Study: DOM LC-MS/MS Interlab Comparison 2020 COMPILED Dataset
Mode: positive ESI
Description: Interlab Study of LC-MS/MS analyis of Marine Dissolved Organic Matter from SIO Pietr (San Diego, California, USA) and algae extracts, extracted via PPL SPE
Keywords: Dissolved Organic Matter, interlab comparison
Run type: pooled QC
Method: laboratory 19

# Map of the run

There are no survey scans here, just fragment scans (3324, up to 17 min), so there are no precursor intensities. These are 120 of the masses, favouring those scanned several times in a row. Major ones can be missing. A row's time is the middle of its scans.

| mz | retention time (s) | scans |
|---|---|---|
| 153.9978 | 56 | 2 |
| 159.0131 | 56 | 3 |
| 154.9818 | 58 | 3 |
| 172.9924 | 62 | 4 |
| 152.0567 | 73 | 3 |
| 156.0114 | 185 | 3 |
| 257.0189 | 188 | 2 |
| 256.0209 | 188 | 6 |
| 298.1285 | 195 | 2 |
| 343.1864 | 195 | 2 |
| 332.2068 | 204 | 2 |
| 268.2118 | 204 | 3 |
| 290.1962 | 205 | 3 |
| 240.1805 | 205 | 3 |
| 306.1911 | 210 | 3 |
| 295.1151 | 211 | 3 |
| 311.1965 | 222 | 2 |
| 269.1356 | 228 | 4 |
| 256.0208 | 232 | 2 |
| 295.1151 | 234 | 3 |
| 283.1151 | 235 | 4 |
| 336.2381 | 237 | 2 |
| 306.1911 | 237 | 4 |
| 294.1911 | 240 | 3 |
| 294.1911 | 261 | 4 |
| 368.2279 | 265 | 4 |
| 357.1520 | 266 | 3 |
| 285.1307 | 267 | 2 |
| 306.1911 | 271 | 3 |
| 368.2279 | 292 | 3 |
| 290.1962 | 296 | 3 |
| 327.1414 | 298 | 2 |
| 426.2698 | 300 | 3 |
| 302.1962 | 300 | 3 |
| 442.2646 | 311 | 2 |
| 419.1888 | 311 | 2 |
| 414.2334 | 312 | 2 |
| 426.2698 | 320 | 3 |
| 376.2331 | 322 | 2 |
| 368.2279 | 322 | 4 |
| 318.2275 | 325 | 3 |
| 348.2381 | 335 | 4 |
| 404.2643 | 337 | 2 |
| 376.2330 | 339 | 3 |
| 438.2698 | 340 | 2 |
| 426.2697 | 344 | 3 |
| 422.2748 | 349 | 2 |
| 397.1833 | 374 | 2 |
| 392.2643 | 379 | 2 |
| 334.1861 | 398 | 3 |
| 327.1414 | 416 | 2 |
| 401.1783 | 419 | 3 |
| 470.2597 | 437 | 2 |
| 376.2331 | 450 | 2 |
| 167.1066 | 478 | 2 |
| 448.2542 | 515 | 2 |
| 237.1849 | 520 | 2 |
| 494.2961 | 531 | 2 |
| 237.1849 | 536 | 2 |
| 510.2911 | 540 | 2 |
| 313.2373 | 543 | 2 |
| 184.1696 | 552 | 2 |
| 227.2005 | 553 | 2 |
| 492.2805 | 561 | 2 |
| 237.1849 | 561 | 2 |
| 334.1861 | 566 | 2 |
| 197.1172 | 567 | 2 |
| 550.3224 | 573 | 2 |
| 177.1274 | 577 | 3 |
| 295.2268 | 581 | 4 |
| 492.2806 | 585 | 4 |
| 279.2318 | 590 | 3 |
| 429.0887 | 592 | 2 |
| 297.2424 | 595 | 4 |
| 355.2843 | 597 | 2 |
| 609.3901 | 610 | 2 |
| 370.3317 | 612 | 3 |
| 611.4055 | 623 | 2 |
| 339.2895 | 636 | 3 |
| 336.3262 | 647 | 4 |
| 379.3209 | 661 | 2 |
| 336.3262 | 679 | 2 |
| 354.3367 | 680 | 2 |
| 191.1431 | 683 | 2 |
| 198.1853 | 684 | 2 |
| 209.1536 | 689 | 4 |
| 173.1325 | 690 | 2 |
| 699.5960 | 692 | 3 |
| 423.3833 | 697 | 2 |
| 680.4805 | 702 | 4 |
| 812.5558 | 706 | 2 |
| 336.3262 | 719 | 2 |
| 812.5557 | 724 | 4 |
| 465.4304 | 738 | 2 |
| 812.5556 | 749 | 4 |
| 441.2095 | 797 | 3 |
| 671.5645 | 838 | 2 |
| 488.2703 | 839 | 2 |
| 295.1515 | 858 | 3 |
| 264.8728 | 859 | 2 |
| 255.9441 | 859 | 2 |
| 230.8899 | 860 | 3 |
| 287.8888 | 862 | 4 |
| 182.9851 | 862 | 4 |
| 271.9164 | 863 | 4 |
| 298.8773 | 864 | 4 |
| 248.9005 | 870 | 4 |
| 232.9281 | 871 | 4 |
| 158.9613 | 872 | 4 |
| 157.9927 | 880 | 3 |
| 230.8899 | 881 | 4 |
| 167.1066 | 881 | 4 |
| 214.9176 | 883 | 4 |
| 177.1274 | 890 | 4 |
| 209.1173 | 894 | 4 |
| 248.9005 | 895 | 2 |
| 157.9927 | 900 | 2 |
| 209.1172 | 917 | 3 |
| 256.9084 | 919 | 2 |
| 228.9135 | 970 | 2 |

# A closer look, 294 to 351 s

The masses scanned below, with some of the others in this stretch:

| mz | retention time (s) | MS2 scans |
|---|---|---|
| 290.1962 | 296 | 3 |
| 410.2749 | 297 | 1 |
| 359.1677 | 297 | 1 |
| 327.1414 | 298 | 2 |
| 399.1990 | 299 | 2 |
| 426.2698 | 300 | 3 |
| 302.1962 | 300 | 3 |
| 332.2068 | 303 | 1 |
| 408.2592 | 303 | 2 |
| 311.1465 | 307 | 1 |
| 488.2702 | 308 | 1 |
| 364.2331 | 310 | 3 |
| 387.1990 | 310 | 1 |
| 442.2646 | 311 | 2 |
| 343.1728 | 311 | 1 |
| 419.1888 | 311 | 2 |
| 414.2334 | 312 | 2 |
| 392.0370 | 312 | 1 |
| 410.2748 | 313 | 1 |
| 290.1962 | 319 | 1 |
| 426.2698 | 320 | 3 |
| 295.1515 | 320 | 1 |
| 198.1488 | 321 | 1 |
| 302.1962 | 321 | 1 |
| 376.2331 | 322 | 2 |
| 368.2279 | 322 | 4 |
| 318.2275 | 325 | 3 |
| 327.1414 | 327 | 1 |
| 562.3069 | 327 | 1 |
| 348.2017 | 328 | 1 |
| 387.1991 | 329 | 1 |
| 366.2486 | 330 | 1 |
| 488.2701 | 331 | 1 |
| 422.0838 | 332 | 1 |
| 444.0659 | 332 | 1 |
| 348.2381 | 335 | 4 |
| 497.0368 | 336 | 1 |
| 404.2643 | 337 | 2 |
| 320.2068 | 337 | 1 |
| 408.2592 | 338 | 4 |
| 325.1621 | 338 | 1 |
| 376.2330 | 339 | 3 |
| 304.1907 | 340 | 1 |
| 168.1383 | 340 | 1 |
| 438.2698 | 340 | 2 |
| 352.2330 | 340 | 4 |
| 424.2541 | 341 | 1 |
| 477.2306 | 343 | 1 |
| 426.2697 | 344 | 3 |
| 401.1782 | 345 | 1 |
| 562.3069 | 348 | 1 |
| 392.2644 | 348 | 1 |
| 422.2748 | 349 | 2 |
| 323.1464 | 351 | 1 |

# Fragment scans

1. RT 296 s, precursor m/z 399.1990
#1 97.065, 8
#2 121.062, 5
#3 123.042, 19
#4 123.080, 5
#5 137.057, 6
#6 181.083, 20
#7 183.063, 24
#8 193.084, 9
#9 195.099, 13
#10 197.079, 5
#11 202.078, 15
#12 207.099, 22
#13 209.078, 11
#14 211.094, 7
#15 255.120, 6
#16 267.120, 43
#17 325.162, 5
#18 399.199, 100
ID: Ion C18H32NaO8+, likely [M+Na]+ of C18H32O8; structure open. Confidence 0.91.
Peak assignments: 97.065 C6H9O+; 121.062 C6H10NaO+; 137.057 C6H10NaO2+; 181.083 C8H14NaO3+; 183.063 C7H12NaO4+; 193.084 C9H14NaO3+; 195.099 C9H16NaO3+; 197.079 C8H14NaO4+; 207.099 C10H16NaO3+ (C8H16O5 lost); 209.078 C9H14NaO4+ (C9H18O4 lost); 211.094 C9H16NaO4+ (C9H16O4 lost); 255.120 C11H20NaO5+ (C7H12O3 lost); 267.120 C12H20NaO5+ (C6H12O3 lost); 325.162 C15H26NaO6+ (C3H6O2 lost); 399.199 C18H32NaO8+ precursor

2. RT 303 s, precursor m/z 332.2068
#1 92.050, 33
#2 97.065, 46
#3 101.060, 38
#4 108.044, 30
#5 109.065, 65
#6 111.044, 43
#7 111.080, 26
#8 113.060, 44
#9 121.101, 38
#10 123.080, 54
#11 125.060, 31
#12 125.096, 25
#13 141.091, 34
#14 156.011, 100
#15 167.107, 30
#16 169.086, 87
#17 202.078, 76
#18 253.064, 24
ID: By mass alone: 169.086 C9H13O3+, 167.107 C10H15O2+, 141.091 C8H13O2+, 125.060 C7H9O2+, 113.060 C6H9O2+, 111.080 C7H11O+, 111.044 C6H7O2+, 109.065 C7H9O+, 108.044 C6H6NO+, 101.060 C5H9O2+, 97.065 C6H9O+, 92.050 C6H6N+.

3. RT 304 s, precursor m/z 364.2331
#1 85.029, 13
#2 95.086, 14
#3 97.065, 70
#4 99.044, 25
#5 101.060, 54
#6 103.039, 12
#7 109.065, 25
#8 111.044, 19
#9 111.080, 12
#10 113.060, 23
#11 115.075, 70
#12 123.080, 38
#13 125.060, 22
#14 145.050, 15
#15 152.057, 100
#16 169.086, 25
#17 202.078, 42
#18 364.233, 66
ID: Tentative composition C17H34NO7+. The call may need more than this one scan. Confidence 0.56.
Peak assignments: 85.029 C4H5O2+; 95.086 C7H11+; 97.065 C6H9O+; 99.044 C5H7O2+; 101.060 C5H9O2+; 103.039 C4H7O3+; 109.065 C7H9O+; 111.044 C6H7O2+; 111.080 C7H11O+; 113.060 C6H9O2+; 115.075 C6H11O2+; 125.060 C7H9O2+; 145.050 C6H9O4+; 169.086 C9H13O3+; 364.233 C17H34NO7+ precursor

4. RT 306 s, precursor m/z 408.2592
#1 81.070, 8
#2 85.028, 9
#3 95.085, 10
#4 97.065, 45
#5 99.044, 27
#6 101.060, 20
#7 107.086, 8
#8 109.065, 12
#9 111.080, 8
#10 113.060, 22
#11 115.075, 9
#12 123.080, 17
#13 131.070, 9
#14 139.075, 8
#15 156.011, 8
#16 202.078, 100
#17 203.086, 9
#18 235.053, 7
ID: Ion C19H38NO8+, likely [M+NH4]+ of C19H34O8; structure open. Confidence 0.92.
Peak assignments: 81.070 C6H9+; 85.028 C4H5O2+; 95.085 C7H11+; 97.065 C6H9O+; 99.044 C5H7O2+; 101.060 C5H9O2+; 107.086 C8H11+; 109.065 C7H9O+; 111.080 C7H11O+; 113.060 C6H9O2+; 115.075 C6H11O2+; 131.070 C6H11O3+; 139.075 C8H11O2+; 203.086 C16H11+

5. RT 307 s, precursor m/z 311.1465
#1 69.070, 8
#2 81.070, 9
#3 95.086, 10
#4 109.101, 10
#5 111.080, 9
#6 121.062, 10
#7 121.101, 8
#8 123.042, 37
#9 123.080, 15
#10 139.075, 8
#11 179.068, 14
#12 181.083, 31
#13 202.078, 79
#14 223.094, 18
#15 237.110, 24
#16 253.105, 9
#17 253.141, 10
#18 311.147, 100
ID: Tentative composition C14H24NaO6+. Confidence 0.65.
Peak assignments: 69.070 C5H9+; 81.070 C6H9+; 95.086 C7H11+; 109.101 C8H13+; 111.080 C7H11O+; 121.062 C6H10NaO+ (C8H14O5 lost); 139.075 C8H11O2+ (C6H13NaO4 lost); 179.068 C8H12NaO3+ (C6H12O3 lost); 181.083 C8H14NaO3+ (C6H10O3 lost); 223.094 C10H16NaO4+ (C4H8O2 lost); 237.110 C11H18NaO4+ (C3H6O2 lost); 253.105 C11H18NaO5+ (C3H6O lost); 253.141 C12H22NaO4+ (C2H2O2 lost); 311.147 C14H24NaO6+ precursor

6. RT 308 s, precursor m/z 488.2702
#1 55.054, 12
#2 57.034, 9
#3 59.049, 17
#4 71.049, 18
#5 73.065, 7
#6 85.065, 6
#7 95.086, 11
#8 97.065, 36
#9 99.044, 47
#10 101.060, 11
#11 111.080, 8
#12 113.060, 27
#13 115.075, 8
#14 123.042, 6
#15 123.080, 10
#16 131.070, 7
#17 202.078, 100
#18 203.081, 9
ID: Ion C20H42NO12+, likely [M+NH4]+ of C20H38O12; structure open. Confidence 0.76.
Peak assignments: 55.054 C4H7+; 57.034 C3H5O+; 59.049 C3H7O+; 71.049 C4H7O+; 73.065 C4H9O+; 85.065 C5H9O+; 95.086 C7H11+; 97.065 C6H9O+; 99.044 C5H7O2+; 101.060 C5H9O2+; 111.080 C7H11O+; 113.060 C6H9O2+; 115.075 C6H11O2+; 131.070 C6H11O3+

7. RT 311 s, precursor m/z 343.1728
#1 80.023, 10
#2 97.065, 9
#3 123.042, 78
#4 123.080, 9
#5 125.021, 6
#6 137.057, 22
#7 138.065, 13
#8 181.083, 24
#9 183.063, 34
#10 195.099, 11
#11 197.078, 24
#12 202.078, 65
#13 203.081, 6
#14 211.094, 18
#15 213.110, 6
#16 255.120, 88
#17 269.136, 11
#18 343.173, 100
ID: Tentative composition C15H28NaO7+. Confidence 0.59.
Peak assignments: 97.065 C6H9O+; 125.021 C4H6NaO3+; 137.057 C6H10NaO2+; 181.083 C8H14NaO3+ (C7H14O4 lost); 183.063 C7H12NaO4+ (C8H16O3 lost); 195.099 C9H16NaO3+ (C6H12O4 lost); 197.078 C8H14NaO4+ (C7H14O3 lost); 211.094 C9H16NaO4+ (C6H12O3 lost); 213.110 C9H18NaO4+ (C6H10O3 lost); 255.120 C11H20NaO5+ (C4H8O2 lost); 269.136 C12H22NaO5+ (C3H6O2 lost); 343.173 C15H28NaO7+ precursor

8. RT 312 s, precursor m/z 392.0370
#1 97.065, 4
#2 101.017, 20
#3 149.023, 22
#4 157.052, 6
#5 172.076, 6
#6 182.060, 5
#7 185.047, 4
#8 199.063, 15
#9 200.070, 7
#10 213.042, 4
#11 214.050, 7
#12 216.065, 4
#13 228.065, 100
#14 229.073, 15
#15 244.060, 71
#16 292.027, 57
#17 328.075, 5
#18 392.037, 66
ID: Ion C16H14N3O5S2+, likely [M+H]+ of C16H13N3O5S2; structure open. Confidence 0.94. Likely class: Benzene and substituted derivatives.
Peak assignments: 97.065 C6H9O+; 101.017 C3H5N2S+; 149.023 C8H5O3+; 172.076 C11H10NO+; 216.065 C12H10NO3+ (C4H4N2O2S2 lost); 228.065 C13H10NO3+ (C3H4N2O2S2 lost); 229.073 C13H11NO3+•; 244.060 C13H10NO4+ (C3H4N2OS2 lost); 292.027 C13H10NO5S+ (C3H4N2S lost); 328.075 C16H14N3O3S+ (O2S lost); 392.037 C16H14N3O5S2+ precursor

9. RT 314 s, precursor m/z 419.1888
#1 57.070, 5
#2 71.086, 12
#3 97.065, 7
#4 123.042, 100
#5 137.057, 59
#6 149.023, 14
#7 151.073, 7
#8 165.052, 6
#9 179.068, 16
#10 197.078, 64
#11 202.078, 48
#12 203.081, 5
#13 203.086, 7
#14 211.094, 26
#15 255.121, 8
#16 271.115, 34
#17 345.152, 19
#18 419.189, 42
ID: Ion C17H32NaO10+, likely [M+Na]+ of C17H32O10; structure open. Another ion of the same compound would help confirm this. Confidence 0.72.
Peak assignments: 57.070 C4H9+; 71.086 C5H11+; 97.065 C6H9O+; 137.057 C6H10NaO2+; 149.023 C8H5O3+; 151.073 C7H12NaO2+; 165.052 C7H10NaO3+; 179.068 C8H12NaO3+; 197.078 C8H14NaO4+; 203.086 C16H11+; 211.094 C9H16NaO4+; 255.121 C11H20NaO5+ (C6H12O5 lost); 271.115 C11H20NaO6+ (C6H12O4 lost); 345.152 C14H26NaO8+ (C3H6O2 lost); 419.189 C17H32NaO10+ precursor

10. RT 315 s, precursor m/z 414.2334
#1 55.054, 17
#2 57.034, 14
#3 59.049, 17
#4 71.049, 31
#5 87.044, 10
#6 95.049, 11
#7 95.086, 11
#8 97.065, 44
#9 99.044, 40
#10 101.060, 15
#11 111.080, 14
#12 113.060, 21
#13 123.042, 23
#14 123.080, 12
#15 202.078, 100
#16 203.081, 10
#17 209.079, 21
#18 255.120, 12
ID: Appears at about the same time as scan 9, and the two masses fit one molecule, C17H32O10, as [M+Na]+ there and [M+NH4]+ here. The ion is then C17H36NO10+.
Peak assignments: 55.054 C4H7+; 57.034 C3H5O+; 59.049 C3H7O+; 71.049 C4H7O+; 87.044 C4H7O2+; 95.049 C6H7O+; 95.086 C7H11+; 97.065 C6H9O+; 99.044 C5H7O2+; 101.060 C5H9O2+; 111.080 C7H11O+; 113.060 C6H9O2+

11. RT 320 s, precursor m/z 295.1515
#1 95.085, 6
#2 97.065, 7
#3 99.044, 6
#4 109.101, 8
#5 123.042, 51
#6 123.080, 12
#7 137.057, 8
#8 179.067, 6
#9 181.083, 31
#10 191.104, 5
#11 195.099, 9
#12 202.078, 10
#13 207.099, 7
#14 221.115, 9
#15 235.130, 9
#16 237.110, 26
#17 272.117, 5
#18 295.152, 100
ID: Ion C14H24NaO5+, likely [M+Na]+ of C14H24O5; structure open. Confidence 0.73.
Peak assignments: 95.085 C7H11+; 97.065 C6H9O+ (C8H15NaO4 lost); 99.044 C5H7O2+ (C9H17NaO3 lost); 109.101 C8H13+ (C6H11NaO5 lost); 137.057 C6H10NaO2+ (C8H14O3 lost); 179.067 C8H12NaO3+ (C6H12O2 lost); 181.083 C8H14NaO3+ (C6H10O2 lost); 191.104 C10H16NaO2+ (C4H8O3 lost); 195.099 C9H16NaO3+ (C5H8O2 lost); 207.099 C10H16NaO3+ (C4H8O2 lost); 221.115 C11H18NaO3+ (C3H6O2 lost); 235.130 C12H20NaO3+ (C2H4O2 lost); 237.110 C11H18NaO4+ (C3H6O lost); 295.152 C14H24NaO5+ precursor

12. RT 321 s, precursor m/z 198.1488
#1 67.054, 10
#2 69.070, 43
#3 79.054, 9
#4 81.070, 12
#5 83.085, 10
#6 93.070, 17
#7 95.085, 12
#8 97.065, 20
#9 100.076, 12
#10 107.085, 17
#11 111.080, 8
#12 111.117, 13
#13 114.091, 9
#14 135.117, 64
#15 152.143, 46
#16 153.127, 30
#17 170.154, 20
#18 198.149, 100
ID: Composition C11H20NO2+; not identified further. Confidence 1.00.
Peak assignments: 67.054 C5H7+ (C6H13NO2 lost); 69.070 C5H9+ (C6H11NO2 lost); 79.054 C6H7+ (C5H13NO2 lost); 81.070 C6H9+ (C5H11NO2 lost); 83.085 C6H11+ (C5H9NO2 lost); 93.070 C7H9+ (C4H11NO2 lost); 95.085 C7H11+ (C4H9NO2 lost); 97.065 C6H9O+ (C5H11NO lost); 100.076 C5H10NO+ (C6H10O lost); 107.085 C8H11+ (C3H9NO2 lost); 111.080 C7H11O+ (C4H9NO lost); 111.117 C8H15+ (C3H5NO2 lost); 114.091 C6H12NO+ (C5H8O lost); 135.117 C10H15+ (CH5NO2 lost); 152.143 C10H18N+ (CH2O2 lost); 153.127 C10H17O+ (CH3NO lost); 170.154 C10H20NO+ (CO lost); 198.149 C11H20NO2+ precursor

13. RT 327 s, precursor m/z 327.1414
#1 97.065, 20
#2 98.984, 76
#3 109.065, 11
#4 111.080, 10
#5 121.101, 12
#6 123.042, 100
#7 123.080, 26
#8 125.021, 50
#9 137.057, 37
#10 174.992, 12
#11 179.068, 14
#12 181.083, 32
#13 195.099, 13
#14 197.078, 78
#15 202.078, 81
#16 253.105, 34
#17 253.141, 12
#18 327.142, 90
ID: Ion C14H24NaO7+, likely [M+Na]+ of C14H24O7; structure open. Confidence 0.76.
Peak assignments: 97.065 C6H9O+; 109.065 C7H9O+; 111.080 C7H11O+; 125.021 C4H6NaO3+; 137.057 C6H10NaO2+ (C8H14O5 lost); 179.068 C8H12NaO3+ (C6H12O4 lost); 181.083 C8H14NaO3+ (C6H10O4 lost); 195.099 C9H16NaO3+ (C5H8O4 lost); 197.078 C8H14NaO4+ (C6H10O3 lost); 253.105 C11H18NaO5+ (C3H6O2 lost); 253.141 C12H22NaO4+ (C2H2O3 lost); 327.142 C14H24NaO7+ precursor

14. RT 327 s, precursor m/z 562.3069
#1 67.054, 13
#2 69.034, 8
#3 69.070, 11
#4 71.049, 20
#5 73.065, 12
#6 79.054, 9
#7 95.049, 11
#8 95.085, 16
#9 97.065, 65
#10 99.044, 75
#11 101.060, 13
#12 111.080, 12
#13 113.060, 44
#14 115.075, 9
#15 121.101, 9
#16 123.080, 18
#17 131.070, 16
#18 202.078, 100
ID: By mass alone: 131.070 C6H11O3+, 115.075 C6H11O2+, 113.060 C6H9O2+, 111.080 C7H11O+, 101.060 C5H9O2+, 99.044 C5H7O2+, 97.065 C6H9O+, 95.085 C7H11+, 95.049 C6H7O+, 79.054 C6H7+, 73.065 C4H9O+, 71.049 C4H7O+, 69.070 C5H9+, 69.034 C4H5O+, 67.054 C5H7+.

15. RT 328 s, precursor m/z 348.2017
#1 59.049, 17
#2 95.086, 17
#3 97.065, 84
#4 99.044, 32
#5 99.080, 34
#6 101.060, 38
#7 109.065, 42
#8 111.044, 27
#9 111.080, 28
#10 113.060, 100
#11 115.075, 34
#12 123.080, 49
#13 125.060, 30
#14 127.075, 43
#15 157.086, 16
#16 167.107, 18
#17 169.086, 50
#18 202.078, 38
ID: Ion C16H30NO7+, likely [M+NH4]+ of C16H26O7; structure open. Confidence 0.91.
Peak assignments: 59.049 C3H7O+; 95.086 C7H11+; 97.065 C6H9O+; 99.044 C5H7O2+; 99.080 C6H11O+; 101.060 C5H9O2+; 109.065 C7H9O+; 111.044 C6H7O2+; 111.080 C7H11O+; 113.060 C6H9O2+; 115.075 C6H11O2+; 125.060 C7H9O2+; 127.075 C7H11O2+; 157.086 C8H13O3+ (C8H17NO4 lost); 167.107 C10H15O2+ (C6H15NO5 lost); 169.086 C9H13O3+ (C7H17NO4 lost)

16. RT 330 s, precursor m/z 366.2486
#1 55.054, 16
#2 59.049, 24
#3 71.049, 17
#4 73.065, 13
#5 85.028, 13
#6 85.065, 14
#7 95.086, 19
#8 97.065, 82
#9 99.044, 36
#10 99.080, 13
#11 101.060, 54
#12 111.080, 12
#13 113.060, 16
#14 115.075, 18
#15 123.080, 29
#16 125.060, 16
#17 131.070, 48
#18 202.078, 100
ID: Ion C17H36NO7+, likely [M+NH4]+ of C17H32O7; structure open. Confidence 0.88.
Peak assignments: 55.054 C4H7+; 59.049 C3H7O+; 71.049 C4H7O+; 73.065 C4H9O+; 85.028 C4H5O2+; 85.065 C5H9O+; 95.086 C7H11+; 97.065 C6H9O+; 99.044 C5H7O2+; 99.080 C6H11O+; 101.060 C5H9O2+; 111.080 C7H11O+; 113.060 C6H9O2+; 115.075 C6H11O2+; 125.060 C7H9O2+; 131.070 C6H11O3+

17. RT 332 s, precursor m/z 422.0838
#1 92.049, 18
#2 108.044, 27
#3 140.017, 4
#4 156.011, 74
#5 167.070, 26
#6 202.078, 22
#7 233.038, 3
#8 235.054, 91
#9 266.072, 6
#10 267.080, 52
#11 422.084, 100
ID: Ion C18H20N3O5S2+, likely [M+H]+ of C18H19N3O5S2; structure open. Confidence 0.77. Likely class: Benzene and substituted derivatives.
Peak assignments: 92.049 C6H6N+; 108.044 C6H6NO+; 140.017 C6H6NOS+; 156.011 C6H6NO2S+; 167.070 C9H11O3+; 235.054 C11H11N2O2S+ (C7H9NO3S lost); 267.080 C12H15N2O3S+ (C6H5NO2S lost); 422.084 C18H20N3O5S2+ precursor

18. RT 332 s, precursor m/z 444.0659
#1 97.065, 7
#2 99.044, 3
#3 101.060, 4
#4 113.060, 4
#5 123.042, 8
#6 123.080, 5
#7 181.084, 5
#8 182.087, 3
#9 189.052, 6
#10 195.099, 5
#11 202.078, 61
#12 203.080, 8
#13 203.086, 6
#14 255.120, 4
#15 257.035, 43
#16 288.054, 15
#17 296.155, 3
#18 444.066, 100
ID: Elutes with scan 17, and the two masses fit one molecule, C18H19N3O5S2, as [M+H]+ there and [M+Na]+ here. The ion is then C18H19N3NaO5S2+.
Peak assignments: 97.065 C6H9O+; 99.044 C5H7O2+; 101.060 C5H9O2+; 113.060 C6H9O2+; 255.120 C17H19S+ (CN3NaO5S lost); 257.035 C11H10N2NaO2S+ (C7H9NO3S lost); 288.054 C12H13N2NaO3S+•; 444.066 C18H19N3NaO5S2+ precursor

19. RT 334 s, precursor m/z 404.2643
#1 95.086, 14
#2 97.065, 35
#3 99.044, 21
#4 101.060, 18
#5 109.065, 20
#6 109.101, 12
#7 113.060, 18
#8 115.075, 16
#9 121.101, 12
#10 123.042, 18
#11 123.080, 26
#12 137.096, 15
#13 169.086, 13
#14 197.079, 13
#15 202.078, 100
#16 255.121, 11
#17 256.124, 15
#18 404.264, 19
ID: Tentative composition C20H38NO7+. Confidence 0.65.
Peak assignments: 95.086 C7H11+; 97.065 C6H9O+; 99.044 C5H7O2+; 101.060 C5H9O2+; 109.065 C7H9O+; 109.101 C8H13+; 113.060 C6H9O2+; 115.075 C6H11O2+; 169.086 C9H13O3+; 404.264 C20H38NO7+ precursor

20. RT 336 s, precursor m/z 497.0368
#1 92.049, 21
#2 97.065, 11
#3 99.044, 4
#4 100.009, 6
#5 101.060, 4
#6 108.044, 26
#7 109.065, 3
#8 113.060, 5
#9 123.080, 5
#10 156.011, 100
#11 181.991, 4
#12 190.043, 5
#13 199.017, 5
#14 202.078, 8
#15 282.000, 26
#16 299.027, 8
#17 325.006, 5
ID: Ion C17H17N6O6S3+, likely [M+H]+ of C17H16N6O6S3; structure open. Confidence 0.95. Likely class: Benzene and substituted derivatives.
Peak assignments: 92.049 C6H6N+; 97.065 C6H9O+; 101.060 C5H9O2+; 108.044 C6H6NO+; 113.060 C6H9O2+; 156.011 C6H6NO2S+; 190.043 C9H8N3S+; 299.027 C10H11N4O3S2+ (C7H6N2O3S lost)

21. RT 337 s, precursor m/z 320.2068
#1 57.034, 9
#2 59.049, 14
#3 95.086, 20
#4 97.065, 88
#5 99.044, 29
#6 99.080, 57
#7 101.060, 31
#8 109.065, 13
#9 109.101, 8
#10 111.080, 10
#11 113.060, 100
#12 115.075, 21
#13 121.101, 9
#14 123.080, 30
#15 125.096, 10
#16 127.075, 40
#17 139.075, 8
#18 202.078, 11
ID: Ion C15H30NO6+, likely [M+NH4]+ of C15H26O6; structure open. Confidence 0.98.
Possible structures for C15H26O6 [M+NH4]+ (probability): 11% CC1(C)OCC(C2OC(C)(C)OC2C2COC(C)(C)O2)O1; 89% other
Peak assignments: 57.034 C3H5O+; 59.049 C3H7O+; 95.086 C7H11+; 97.065 C6H9O+; 99.044 C5H7O2+; 99.080 C6H11O+; 101.060 C5H9O2+; 109.065 C7H9O+; 109.101 C8H13+; 111.080 C7H11O+; 113.060 C6H9O2+; 115.075 C6H11O2+; 127.075 C7H11O2+ (C8H19NO4 lost); 139.075 C8H11O2+

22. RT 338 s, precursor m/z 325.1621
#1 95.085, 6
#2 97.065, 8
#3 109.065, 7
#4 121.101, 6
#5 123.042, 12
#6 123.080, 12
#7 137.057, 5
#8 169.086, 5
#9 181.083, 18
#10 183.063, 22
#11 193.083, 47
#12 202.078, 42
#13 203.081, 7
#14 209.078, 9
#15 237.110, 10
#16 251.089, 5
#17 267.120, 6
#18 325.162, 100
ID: Elutes with scan 21, and together they fit one molecule, C15H26O6, as [M+NH4]+ there and [M+Na]+ here. That would make the ion C15H26NaO6+.
Peak assignments: 95.085 C7H11+; 97.065 C6H9O+; 109.065 C7H9O+; 137.057 C6H10NaO2+ (C9H16O4 lost); 169.086 C9H13O3+ (C6H13NaO3 lost); 181.083 C8H14NaO3+ (C7H12O3 lost); 183.063 C7H12NaO4+ (C8H14O2 lost); 193.083 C9H14NaO3+ (C6H12O3 lost); 209.078 C9H14NaO4+ (C6H12O2 lost); 237.110 C11H18NaO4+ (C4H8O2 lost); 251.089 C11H16NaO5+ (C4H10O lost); 267.120 C12H20NaO5+ (C3H6O lost); 325.162 C15H26NaO6+ precursor

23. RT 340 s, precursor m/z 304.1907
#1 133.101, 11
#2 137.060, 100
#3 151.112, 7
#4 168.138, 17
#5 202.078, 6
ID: Level 3: related to the [M+H-H2O]+ ion of 3-hydroxydecanoyl dopamine, CCCCCCCC(O)CC(=O)NCCc1ccc(O)c(O)c1, with -H2 (-2.0157 Da). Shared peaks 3, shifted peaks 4. Ion formula C18H26NO3+. The formula is firmer than the structure.
Peak assignments: 133.101 C10H13+ (C8H13NO3 lost); 137.060 C8H9O2+ (C10H17NO lost); 151.112 C10H15O+ (C8H11NO2 lost); 168.138 C10H18NO+ (C8H8O2 lost)

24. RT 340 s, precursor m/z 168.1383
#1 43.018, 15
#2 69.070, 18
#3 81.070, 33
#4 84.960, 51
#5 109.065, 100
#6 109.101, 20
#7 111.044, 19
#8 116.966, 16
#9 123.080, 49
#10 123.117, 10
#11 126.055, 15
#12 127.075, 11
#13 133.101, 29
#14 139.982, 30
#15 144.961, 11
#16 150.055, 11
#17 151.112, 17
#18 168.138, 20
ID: Composition C10H18NO+; not identified further. Confidence 1.00.
Possible structures (probability): 9% Carvone, C=C(C)C1CC=C(C)C(=O)C1 as [M+NH4]+; 3% 3,7-dimethylocta-2,6-dienamide, CC(C)=CCCC(C)=CC(N)=O as [M+H]+; 88% other
Peak assignments: 43.018 C2H3O+ (C8H15N lost); 69.070 C5H9+ (C5H9NO lost); 81.070 C6H9+ (C4H9NO lost); 109.065 C7H9O+ (C3H9N lost); 109.101 C8H13+ (C2H5NO lost); 133.101 C10H13+ (H2O + NH3 lost); 151.112 C10H15O+ (NH3 lost); 168.138 C10H18NO+ precursor

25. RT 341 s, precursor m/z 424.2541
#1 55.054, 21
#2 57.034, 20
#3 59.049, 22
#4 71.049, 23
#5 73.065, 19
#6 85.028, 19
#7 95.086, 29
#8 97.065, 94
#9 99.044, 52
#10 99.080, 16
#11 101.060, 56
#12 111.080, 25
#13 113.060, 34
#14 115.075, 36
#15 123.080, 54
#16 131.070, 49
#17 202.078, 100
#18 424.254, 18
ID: By mass alone: 131.070 C6H11O3+, 115.075 C6H11O2+, 113.060 C6H9O2+, 111.080 C7H11O+, 101.060 C5H9O2+, 99.080 C6H11O+, 99.044 C5H7O2+, 97.065 C6H9O+, 95.086 C7H11+, 85.028 C4H5O2+, 73.065 C4H9O+, 71.049 C4H7O+, 59.049 C3H7O+, 57.034 C3H5O+, 55.054 C4H7+.

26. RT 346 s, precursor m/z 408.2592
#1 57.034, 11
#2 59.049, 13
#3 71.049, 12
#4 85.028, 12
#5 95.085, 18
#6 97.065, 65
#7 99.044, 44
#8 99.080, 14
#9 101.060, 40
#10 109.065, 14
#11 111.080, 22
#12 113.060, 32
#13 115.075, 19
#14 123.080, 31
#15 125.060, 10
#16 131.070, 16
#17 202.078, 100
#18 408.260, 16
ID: Ion C19H38NO8+, likely [M+NH4]+ of C19H34O8; structure open. Confidence 0.94.
Peak assignments: 57.034 C3H5O+; 59.049 C3H7O+; 71.049 C4H7O+; 85.028 C4H5O2+; 95.085 C7H11+; 97.065 C6H9O+; 99.044 C5H7O2+; 99.080 C6H11O+; 101.060 C5H9O2+; 109.065 C7H9O+; 111.080 C7H11O+; 113.060 C6H9O2+; 115.075 C6H11O2+; 125.060 C7H9O2+; 131.070 C6H11O3+; 408.260 C19H38NO8+ precursor

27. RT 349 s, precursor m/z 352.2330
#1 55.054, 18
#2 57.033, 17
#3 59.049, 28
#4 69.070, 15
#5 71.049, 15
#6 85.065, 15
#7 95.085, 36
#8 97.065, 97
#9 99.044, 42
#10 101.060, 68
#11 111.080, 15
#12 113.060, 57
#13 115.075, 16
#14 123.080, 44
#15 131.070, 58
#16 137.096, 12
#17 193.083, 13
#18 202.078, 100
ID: Ion C16H34NO7+, likely [M+NH4]+ of C16H30O7; structure open. Confidence 0.93. Likely class: Organooxygen compounds.
Peak assignments: 55.054 C4H7+; 57.033 C3H5O+; 59.049 C3H7O+; 69.070 C5H9+; 71.049 C4H7O+; 85.065 C5H9O+; 95.085 C7H11+; 97.065 C6H9O+; 99.044 C5H7O2+; 101.060 C5H9O2+; 111.080 C7H11O+; 113.060 C6H9O2+; 115.075 C6H11O2+; 131.070 C6H11O3+

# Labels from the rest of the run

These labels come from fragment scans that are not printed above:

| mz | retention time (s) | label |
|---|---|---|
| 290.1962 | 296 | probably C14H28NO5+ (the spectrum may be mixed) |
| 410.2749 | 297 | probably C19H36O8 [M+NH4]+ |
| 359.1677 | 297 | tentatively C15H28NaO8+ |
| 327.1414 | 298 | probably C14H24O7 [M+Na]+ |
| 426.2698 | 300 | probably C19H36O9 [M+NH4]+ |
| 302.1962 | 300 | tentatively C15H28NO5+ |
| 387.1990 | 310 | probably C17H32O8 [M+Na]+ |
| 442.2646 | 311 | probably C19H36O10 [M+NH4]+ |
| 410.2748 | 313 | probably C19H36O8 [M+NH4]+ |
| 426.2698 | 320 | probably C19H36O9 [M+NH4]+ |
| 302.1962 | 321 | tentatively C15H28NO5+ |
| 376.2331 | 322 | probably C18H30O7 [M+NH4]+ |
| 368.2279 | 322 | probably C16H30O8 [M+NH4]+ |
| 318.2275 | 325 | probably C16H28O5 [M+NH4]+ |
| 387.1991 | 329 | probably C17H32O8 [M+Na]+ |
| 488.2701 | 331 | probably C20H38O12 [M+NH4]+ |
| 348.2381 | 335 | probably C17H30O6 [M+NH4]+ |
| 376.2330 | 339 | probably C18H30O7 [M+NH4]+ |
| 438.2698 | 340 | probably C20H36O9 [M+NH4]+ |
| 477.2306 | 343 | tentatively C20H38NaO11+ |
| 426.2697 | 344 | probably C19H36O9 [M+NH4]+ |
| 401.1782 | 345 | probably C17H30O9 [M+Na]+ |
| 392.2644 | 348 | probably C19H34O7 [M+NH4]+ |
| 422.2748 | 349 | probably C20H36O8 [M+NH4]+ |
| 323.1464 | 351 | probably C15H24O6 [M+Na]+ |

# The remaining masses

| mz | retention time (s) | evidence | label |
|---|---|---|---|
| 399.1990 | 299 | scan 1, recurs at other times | probably C18H32O8 [M+Na]+ (perhaps background, or a peak's tail) |
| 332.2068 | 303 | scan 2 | not assigned |
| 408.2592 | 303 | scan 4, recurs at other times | probably C19H34O8 [M+NH4]+ (perhaps background, or a peak's tail) |
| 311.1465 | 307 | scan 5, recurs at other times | tentatively C14H24NaO6+ (perhaps background, or a peak's tail) |
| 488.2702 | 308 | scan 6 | probably C20H38O12 [M+NH4]+ |
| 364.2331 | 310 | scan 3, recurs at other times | tentatively C17H34NO7+ (perhaps background, or a peak's tail) |
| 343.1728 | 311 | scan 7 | tentatively C15H28NaO7+ |
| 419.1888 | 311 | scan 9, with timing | probably [M+Na]+ of the molecule that gives 414.2334 (C17H32O10) |
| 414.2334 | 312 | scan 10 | probably C17H32O10 [M+NH4]+ |
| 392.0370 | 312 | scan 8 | probably C16H13N3O5S2 [M+H]+ |
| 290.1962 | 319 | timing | probably [M+NH4]+ of the molecule that gives 295.1515 (C14H24O5) |
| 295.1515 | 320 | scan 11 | probably C14H24O5 [M+Na]+ |
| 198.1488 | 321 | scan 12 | C11H20NO2+ |
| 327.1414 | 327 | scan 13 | probably C14H24O7 [M+Na]+ |
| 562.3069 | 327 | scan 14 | not assigned |
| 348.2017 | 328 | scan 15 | probably C16H26O7 [M+NH4]+ |
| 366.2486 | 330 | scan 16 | probably C17H32O7 [M+NH4]+ |
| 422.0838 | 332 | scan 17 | probably C18H19N3O5S2 [M+H]+ |
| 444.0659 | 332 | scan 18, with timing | probably [M+Na]+ of the molecule that gives 422.0838 (C18H19N3O5S2) |
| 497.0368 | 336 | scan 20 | probably C17H16N6O6S3 [M+H]+ |
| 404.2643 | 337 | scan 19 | tentatively C20H38NO7+ |
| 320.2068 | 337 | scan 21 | probably C15H26O6 [M+NH4]+ |
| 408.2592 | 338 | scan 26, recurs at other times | probably C19H34O8 [M+NH4]+ (perhaps background, or a peak's tail) |
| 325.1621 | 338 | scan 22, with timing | probably [M+Na]+ of the molecule that gives 320.2068 (C15H26O6) |
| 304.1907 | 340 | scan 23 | C18H26NO3+ |
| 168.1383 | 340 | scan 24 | C10H18NO+ |
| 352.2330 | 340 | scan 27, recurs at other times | probably C16H30O7 [M+NH4]+ (perhaps background, or a peak's tail) |
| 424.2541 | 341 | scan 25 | not assigned |
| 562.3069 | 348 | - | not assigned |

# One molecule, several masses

- At 312 s, 2 masses probably come from one molecule, C17H32O10: 414.2334 [M+NH4]+ and 419.1888 [M+Na]+.
- At 320 s, 2 masses probably come from one molecule, C14H24O5: 295.1515 [M+Na]+ and 290.1962 [M+NH4]+.
- At 332 s, 2 masses probably come from one molecule, C18H19N3O5S2: 422.0838 [M+H]+ and 444.0659 [M+Na]+.
- At 337 s, 2 masses probably come from one molecule, C15H26O6: 320.2068 [M+NH4]+ and 325.1621 [M+Na]+.